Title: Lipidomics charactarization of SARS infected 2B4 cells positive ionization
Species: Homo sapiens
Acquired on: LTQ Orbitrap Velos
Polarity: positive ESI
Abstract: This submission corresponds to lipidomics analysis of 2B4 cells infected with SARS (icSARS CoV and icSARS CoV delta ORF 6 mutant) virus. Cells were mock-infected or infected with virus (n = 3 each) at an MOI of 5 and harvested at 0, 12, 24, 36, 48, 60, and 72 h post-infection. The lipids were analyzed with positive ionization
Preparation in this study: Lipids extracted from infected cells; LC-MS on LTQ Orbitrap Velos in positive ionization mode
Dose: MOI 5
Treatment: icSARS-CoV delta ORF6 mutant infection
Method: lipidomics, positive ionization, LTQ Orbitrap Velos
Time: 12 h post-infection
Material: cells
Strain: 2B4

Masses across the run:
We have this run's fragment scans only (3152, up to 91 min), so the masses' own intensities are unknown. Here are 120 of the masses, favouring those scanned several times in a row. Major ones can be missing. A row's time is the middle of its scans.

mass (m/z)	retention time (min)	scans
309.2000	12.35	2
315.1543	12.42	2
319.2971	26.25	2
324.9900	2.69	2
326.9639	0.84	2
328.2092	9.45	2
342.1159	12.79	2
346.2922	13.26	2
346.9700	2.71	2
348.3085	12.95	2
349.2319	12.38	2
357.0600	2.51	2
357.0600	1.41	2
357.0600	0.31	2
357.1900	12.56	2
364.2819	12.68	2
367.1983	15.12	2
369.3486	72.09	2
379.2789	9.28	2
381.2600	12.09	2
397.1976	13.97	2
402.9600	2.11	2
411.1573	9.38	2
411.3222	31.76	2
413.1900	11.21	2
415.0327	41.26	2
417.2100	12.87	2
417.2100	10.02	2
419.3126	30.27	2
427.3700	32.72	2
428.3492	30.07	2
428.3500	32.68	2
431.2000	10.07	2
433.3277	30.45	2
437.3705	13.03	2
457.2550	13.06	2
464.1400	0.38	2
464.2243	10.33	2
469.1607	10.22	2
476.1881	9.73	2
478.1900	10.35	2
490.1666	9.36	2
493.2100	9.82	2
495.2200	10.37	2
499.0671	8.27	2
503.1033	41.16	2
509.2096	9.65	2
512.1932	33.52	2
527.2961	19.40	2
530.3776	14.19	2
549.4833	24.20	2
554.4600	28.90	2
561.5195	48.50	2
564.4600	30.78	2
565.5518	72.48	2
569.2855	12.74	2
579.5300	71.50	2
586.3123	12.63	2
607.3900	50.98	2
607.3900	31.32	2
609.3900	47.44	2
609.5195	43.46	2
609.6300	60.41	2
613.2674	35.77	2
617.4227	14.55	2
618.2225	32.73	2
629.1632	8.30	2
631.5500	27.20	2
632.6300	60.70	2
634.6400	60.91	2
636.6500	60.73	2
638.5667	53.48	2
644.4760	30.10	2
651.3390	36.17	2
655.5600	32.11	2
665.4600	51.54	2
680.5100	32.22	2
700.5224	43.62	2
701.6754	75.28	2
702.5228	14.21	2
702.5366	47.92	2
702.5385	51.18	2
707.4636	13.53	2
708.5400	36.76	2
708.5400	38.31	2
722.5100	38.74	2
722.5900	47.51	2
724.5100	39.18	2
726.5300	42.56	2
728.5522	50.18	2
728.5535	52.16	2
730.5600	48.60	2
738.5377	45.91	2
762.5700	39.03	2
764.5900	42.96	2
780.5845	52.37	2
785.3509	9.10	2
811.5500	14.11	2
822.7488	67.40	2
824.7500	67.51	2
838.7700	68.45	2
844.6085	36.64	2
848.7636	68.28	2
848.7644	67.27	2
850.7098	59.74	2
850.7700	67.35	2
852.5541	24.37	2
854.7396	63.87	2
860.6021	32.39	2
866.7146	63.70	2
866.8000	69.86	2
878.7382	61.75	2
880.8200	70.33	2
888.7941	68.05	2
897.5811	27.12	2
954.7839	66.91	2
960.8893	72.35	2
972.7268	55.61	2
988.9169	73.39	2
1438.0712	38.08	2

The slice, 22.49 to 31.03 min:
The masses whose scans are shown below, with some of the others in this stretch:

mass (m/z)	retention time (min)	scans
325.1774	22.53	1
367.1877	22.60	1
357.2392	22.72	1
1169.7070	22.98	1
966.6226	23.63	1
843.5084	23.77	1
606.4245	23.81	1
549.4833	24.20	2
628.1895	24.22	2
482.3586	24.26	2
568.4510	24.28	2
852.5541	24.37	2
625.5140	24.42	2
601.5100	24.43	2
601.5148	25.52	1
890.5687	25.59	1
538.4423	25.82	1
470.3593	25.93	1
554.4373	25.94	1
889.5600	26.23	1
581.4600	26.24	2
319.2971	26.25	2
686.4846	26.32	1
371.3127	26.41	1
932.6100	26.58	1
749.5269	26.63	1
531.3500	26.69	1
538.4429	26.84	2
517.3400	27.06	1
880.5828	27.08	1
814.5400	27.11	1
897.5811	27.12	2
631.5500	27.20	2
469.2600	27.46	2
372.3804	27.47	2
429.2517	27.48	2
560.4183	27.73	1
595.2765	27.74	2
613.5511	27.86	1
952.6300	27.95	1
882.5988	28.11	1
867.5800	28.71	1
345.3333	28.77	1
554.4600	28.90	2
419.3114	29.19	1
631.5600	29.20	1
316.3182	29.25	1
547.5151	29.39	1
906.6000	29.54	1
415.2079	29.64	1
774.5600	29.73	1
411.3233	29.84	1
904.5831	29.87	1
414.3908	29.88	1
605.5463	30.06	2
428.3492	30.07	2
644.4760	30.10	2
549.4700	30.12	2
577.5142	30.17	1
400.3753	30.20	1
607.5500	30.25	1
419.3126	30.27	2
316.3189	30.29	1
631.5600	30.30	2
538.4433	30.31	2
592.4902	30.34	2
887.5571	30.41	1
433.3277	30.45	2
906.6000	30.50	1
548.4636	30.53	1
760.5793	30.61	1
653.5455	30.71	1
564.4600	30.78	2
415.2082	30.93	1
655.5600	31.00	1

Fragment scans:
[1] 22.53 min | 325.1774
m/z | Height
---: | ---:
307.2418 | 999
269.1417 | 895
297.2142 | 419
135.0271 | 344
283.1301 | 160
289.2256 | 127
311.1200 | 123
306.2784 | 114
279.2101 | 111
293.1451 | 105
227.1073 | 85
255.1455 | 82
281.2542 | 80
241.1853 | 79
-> Ion formula probably C21H25O3+. This scan alone may not settle the call. Much of the strong signal is not assigned to this ion.

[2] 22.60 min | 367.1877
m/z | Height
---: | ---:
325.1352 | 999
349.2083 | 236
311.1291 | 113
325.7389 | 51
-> Ion formula probably C23H27O4+. This scan alone may not settle the call. Much of the strong signal is not assigned to this ion.

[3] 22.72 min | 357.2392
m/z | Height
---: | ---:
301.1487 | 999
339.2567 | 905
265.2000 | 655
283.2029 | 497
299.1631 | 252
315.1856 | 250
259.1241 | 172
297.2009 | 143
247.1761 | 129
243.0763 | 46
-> Composition C23H33O3+; not identified further. This scan alone may not settle the call. Much of the strong signal is not assigned to this ion.

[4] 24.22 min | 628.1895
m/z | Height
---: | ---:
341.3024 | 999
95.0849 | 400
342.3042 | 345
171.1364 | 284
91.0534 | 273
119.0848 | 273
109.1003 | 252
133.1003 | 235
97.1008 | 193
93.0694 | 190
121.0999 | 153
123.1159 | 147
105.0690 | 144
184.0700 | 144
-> Low-mass fragments fit 133.1003 C10H13+, 123.1159 C9H15+, 121.0999 C9H13+, 119.0848 C9H11+, 109.1003 C8H13+, 105.0690 C8H9+, 97.1008 C7H13+, 95.0849 C7H11+, 93.0694 C7H9+, 91.0534 C7H7+. No confident formula. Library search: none.

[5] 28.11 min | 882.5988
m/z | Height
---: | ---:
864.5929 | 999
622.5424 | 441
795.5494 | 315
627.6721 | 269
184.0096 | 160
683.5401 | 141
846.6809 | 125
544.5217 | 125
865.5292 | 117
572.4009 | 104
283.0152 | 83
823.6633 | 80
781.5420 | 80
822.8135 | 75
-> Composition C45H89NO13P+; not identified further. This ion alone may not settle the call.
Fragment ions: 864.5929 C45H87NO12P+ (H2O lost); 683.5401 C40H75O8+

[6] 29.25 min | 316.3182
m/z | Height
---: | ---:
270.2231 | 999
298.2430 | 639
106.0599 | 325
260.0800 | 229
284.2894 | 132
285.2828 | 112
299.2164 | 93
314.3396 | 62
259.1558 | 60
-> Ion formula probably C19H42NO2+.

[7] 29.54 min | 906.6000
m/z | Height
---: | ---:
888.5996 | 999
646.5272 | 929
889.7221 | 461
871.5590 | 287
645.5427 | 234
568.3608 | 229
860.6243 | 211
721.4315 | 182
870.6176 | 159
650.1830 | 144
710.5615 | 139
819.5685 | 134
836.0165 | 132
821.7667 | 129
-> Ion formula probably C47H89NO13P+.

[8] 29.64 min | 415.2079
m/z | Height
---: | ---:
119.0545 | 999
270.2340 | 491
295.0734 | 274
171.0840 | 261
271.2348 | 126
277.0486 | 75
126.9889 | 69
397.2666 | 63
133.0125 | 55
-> Ion formula probably C24H31O6+. This scan alone may not settle the call.

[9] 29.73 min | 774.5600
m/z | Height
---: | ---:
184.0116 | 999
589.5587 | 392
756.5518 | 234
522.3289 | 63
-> A weak lead: PS O-36:2, C42H80NO9P, [M+H]+.
Fragment ions: 756.5518 C42H79NO8P+ (H2O lost)

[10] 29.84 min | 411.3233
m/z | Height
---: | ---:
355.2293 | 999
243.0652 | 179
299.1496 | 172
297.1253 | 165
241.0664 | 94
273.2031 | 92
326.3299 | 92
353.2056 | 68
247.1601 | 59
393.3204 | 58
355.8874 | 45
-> Ion formula probably C28H43O2+. This scan alone may not settle the call. Much of the strong signal is not assigned to this ion.

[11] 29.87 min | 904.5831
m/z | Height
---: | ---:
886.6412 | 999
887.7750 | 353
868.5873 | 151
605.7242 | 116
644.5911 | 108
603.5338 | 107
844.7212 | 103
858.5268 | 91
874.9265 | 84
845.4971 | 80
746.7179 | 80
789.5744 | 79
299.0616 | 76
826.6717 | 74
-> Ion formula probably C47H87NO13P+. Much of the strong signal is not assigned to this ion.

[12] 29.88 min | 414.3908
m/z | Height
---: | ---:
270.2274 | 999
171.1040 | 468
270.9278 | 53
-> Composition C25H52NO3+; not identified further. This scan alone may not settle the call.

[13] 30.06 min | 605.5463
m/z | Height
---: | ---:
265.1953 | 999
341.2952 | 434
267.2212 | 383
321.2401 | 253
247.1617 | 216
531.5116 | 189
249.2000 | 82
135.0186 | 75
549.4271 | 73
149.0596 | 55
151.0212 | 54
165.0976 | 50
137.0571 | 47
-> Ion formula probably C39H73O4+. This scan alone may not settle the call.

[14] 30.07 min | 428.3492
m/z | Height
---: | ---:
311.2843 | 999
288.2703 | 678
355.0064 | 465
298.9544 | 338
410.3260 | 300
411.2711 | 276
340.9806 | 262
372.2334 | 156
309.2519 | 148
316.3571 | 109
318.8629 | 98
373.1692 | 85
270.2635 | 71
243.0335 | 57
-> Ion formula probably C28H46NO2+. This scan alone may not settle the call.

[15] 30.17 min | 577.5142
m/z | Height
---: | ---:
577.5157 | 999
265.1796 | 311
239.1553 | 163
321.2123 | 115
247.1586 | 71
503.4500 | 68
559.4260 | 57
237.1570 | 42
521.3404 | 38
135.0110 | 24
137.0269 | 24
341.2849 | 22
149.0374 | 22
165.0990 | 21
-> Composition C37H69O4+; not identified further. This scan alone may not settle the call.

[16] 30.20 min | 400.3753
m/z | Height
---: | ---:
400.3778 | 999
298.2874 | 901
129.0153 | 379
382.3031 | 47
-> Ion formula probably C24H50NO3+. This scan alone may not settle the call.

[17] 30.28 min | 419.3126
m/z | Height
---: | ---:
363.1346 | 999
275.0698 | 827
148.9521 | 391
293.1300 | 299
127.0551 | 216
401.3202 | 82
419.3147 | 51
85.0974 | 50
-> Composition C26H43O4+; not identified further. This scan alone may not settle the call. Much of the strong signal is not assigned to this ion.

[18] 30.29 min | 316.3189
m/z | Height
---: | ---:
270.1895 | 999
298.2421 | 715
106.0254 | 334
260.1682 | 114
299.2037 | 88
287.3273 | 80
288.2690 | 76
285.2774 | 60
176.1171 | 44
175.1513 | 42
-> Ion formula probably C19H42NO2+.

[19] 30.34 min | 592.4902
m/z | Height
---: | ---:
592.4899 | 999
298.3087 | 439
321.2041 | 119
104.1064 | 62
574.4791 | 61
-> Formula only (level 4): C36H65NO5, [M+H]+.
Fragment ions: 592.4899 precursor; 574.4791 C36H64NO4+ (H2O lost); 321.2041 C19H29O4+; 298.3087 C19H40NO+; 104.1064 C5H14NO+

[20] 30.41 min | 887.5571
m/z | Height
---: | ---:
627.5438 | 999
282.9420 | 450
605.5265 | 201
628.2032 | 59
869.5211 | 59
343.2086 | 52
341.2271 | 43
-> Probably PI 38:4, C47H83O13P, as [M+H]+. This scan alone may not settle the call.
Fragment ions: 605.5265 C42H69O2+; 343.2086 C18H31O6+

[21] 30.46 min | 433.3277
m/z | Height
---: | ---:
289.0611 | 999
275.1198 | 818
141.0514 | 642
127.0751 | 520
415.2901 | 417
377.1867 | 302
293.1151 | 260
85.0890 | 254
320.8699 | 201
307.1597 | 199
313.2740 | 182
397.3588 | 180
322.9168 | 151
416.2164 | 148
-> Ion formula probably C27H45O4+. Much of the strong signal is not assigned to this ion.

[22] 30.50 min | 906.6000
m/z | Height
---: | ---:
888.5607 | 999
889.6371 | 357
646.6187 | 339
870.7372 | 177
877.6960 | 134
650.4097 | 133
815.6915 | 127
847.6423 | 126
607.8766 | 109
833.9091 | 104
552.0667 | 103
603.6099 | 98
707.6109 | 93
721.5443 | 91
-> Ion formula probably C47H89NO13P+. Much of the strong signal is not assigned to this ion.

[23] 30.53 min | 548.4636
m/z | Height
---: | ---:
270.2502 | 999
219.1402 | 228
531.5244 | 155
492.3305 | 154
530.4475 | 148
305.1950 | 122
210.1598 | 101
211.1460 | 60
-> Ion formula probably C34H62NO4+. This scan alone may not settle the call.

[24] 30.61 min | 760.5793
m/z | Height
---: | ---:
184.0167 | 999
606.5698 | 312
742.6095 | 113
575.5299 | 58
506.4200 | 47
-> Composition C42H83NO8P+; not identified further. This scan alone may not settle the call.

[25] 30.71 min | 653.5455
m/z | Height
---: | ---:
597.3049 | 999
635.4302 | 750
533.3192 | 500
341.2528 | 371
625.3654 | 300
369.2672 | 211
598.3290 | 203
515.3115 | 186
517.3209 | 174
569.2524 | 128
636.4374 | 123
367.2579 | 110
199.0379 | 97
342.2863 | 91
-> Composition C43H73O4+; not identified further. This scan alone may not settle the call. Much of the strong signal is not assigned to this ion.

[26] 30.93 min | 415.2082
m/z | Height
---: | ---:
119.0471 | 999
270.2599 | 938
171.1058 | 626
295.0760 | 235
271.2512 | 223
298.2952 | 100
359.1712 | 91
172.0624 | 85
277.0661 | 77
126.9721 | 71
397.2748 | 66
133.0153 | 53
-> Ion formula probably C24H31O6+. This scan alone may not settle the call.

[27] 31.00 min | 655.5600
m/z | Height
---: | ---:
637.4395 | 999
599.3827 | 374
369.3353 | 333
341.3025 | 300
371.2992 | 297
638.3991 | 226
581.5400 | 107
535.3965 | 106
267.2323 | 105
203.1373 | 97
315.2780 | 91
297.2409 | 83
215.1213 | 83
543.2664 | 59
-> Composition C43H75O4+; not identified further. This scan alone may not settle the call. Much of the strong signal is not assigned to this ion.

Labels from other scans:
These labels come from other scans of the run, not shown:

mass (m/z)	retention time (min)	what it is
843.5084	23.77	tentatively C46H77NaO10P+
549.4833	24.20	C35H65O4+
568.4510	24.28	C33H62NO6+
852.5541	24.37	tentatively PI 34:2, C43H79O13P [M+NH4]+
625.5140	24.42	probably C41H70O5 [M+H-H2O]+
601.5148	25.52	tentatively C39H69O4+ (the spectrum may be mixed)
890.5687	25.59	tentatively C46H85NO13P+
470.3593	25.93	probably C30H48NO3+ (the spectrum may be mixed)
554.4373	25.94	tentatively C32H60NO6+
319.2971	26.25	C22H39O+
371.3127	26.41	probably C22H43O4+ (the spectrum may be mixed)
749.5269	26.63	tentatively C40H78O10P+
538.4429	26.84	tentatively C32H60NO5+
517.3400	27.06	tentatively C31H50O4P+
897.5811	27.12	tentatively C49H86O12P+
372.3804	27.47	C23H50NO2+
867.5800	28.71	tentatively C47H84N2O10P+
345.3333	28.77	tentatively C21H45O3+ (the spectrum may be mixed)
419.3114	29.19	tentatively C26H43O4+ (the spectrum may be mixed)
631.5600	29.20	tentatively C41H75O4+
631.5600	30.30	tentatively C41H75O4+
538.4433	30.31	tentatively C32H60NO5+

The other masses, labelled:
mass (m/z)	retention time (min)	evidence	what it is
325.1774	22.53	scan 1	tentatively C21H25O3+ (the spectrum may be mixed)
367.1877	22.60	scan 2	tentatively C23H27O4+ (the spectrum may be mixed)
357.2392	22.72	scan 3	probably C23H33O3+ (the spectrum may be mixed)
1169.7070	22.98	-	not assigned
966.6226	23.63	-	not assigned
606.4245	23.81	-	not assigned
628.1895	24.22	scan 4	not assigned
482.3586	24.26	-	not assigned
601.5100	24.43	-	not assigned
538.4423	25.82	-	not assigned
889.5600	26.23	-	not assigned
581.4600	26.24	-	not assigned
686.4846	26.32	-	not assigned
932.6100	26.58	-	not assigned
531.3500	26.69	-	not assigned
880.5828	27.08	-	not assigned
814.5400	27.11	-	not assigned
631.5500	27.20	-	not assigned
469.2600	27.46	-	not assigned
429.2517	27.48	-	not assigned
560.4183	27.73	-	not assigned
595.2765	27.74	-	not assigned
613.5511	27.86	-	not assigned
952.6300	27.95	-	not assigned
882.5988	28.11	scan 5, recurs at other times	probably C45H89NO13P+ (perhaps background, or a peak's tail)
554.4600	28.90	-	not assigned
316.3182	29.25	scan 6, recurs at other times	tentatively C19H42NO2+ (perhaps background, or a peak's tail)
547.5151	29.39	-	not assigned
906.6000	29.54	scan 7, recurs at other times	tentatively C47H89NO13P+ (perhaps background, or a peak's tail)
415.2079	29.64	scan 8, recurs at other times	tentatively C24H31O6+ (perhaps background, or a peak's tail)
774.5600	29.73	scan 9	tentatively PS O-36:2, C42H80NO9P [M+H]+
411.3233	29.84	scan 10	tentatively C28H43O2+ (the spectrum may be mixed)
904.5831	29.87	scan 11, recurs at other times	tentatively C47H87NO13P+ (the spectrum may be mixed) (perhaps background, or a peak's tail)
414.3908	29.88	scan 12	probably C25H52NO3+
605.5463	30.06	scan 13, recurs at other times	tentatively C39H73O4+ (perhaps background, or a peak's tail)
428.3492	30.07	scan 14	tentatively C28H46NO2+
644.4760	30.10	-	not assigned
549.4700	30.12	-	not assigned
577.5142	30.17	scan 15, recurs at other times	probably C37H69O4+ (perhaps background, or a peak's tail)
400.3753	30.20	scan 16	tentatively C24H50NO3+
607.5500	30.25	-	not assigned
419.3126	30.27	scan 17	probably C26H43O4+ (the spectrum may be mixed)
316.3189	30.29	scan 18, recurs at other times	tentatively C19H42NO2+ (perhaps background, or a peak's tail)
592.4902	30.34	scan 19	probably C36H65NO5 [M+H]+
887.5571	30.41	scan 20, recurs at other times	likely PI 38:4, C47H83O13P [M+H]+ (perhaps background, or a peak's tail)
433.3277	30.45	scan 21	tentatively C27H45O4+ (the spectrum may be mixed)
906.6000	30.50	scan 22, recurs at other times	tentatively C47H89NO13P+ (the spectrum may be mixed) (perhaps background, or a peak's tail)
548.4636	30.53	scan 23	tentatively C34H62NO4+
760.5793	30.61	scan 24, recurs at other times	probably C42H83NO8P+ (perhaps background, or a peak's tail)
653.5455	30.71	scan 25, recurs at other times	probably C43H73O4+ (the spectrum may be mixed) (perhaps background, or a peak's tail)
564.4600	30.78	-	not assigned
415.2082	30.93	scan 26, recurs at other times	tentatively C24H31O6+ (perhaps background, or a peak's tail)
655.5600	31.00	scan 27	probably C43H75O4+ (the spectrum may be mixed)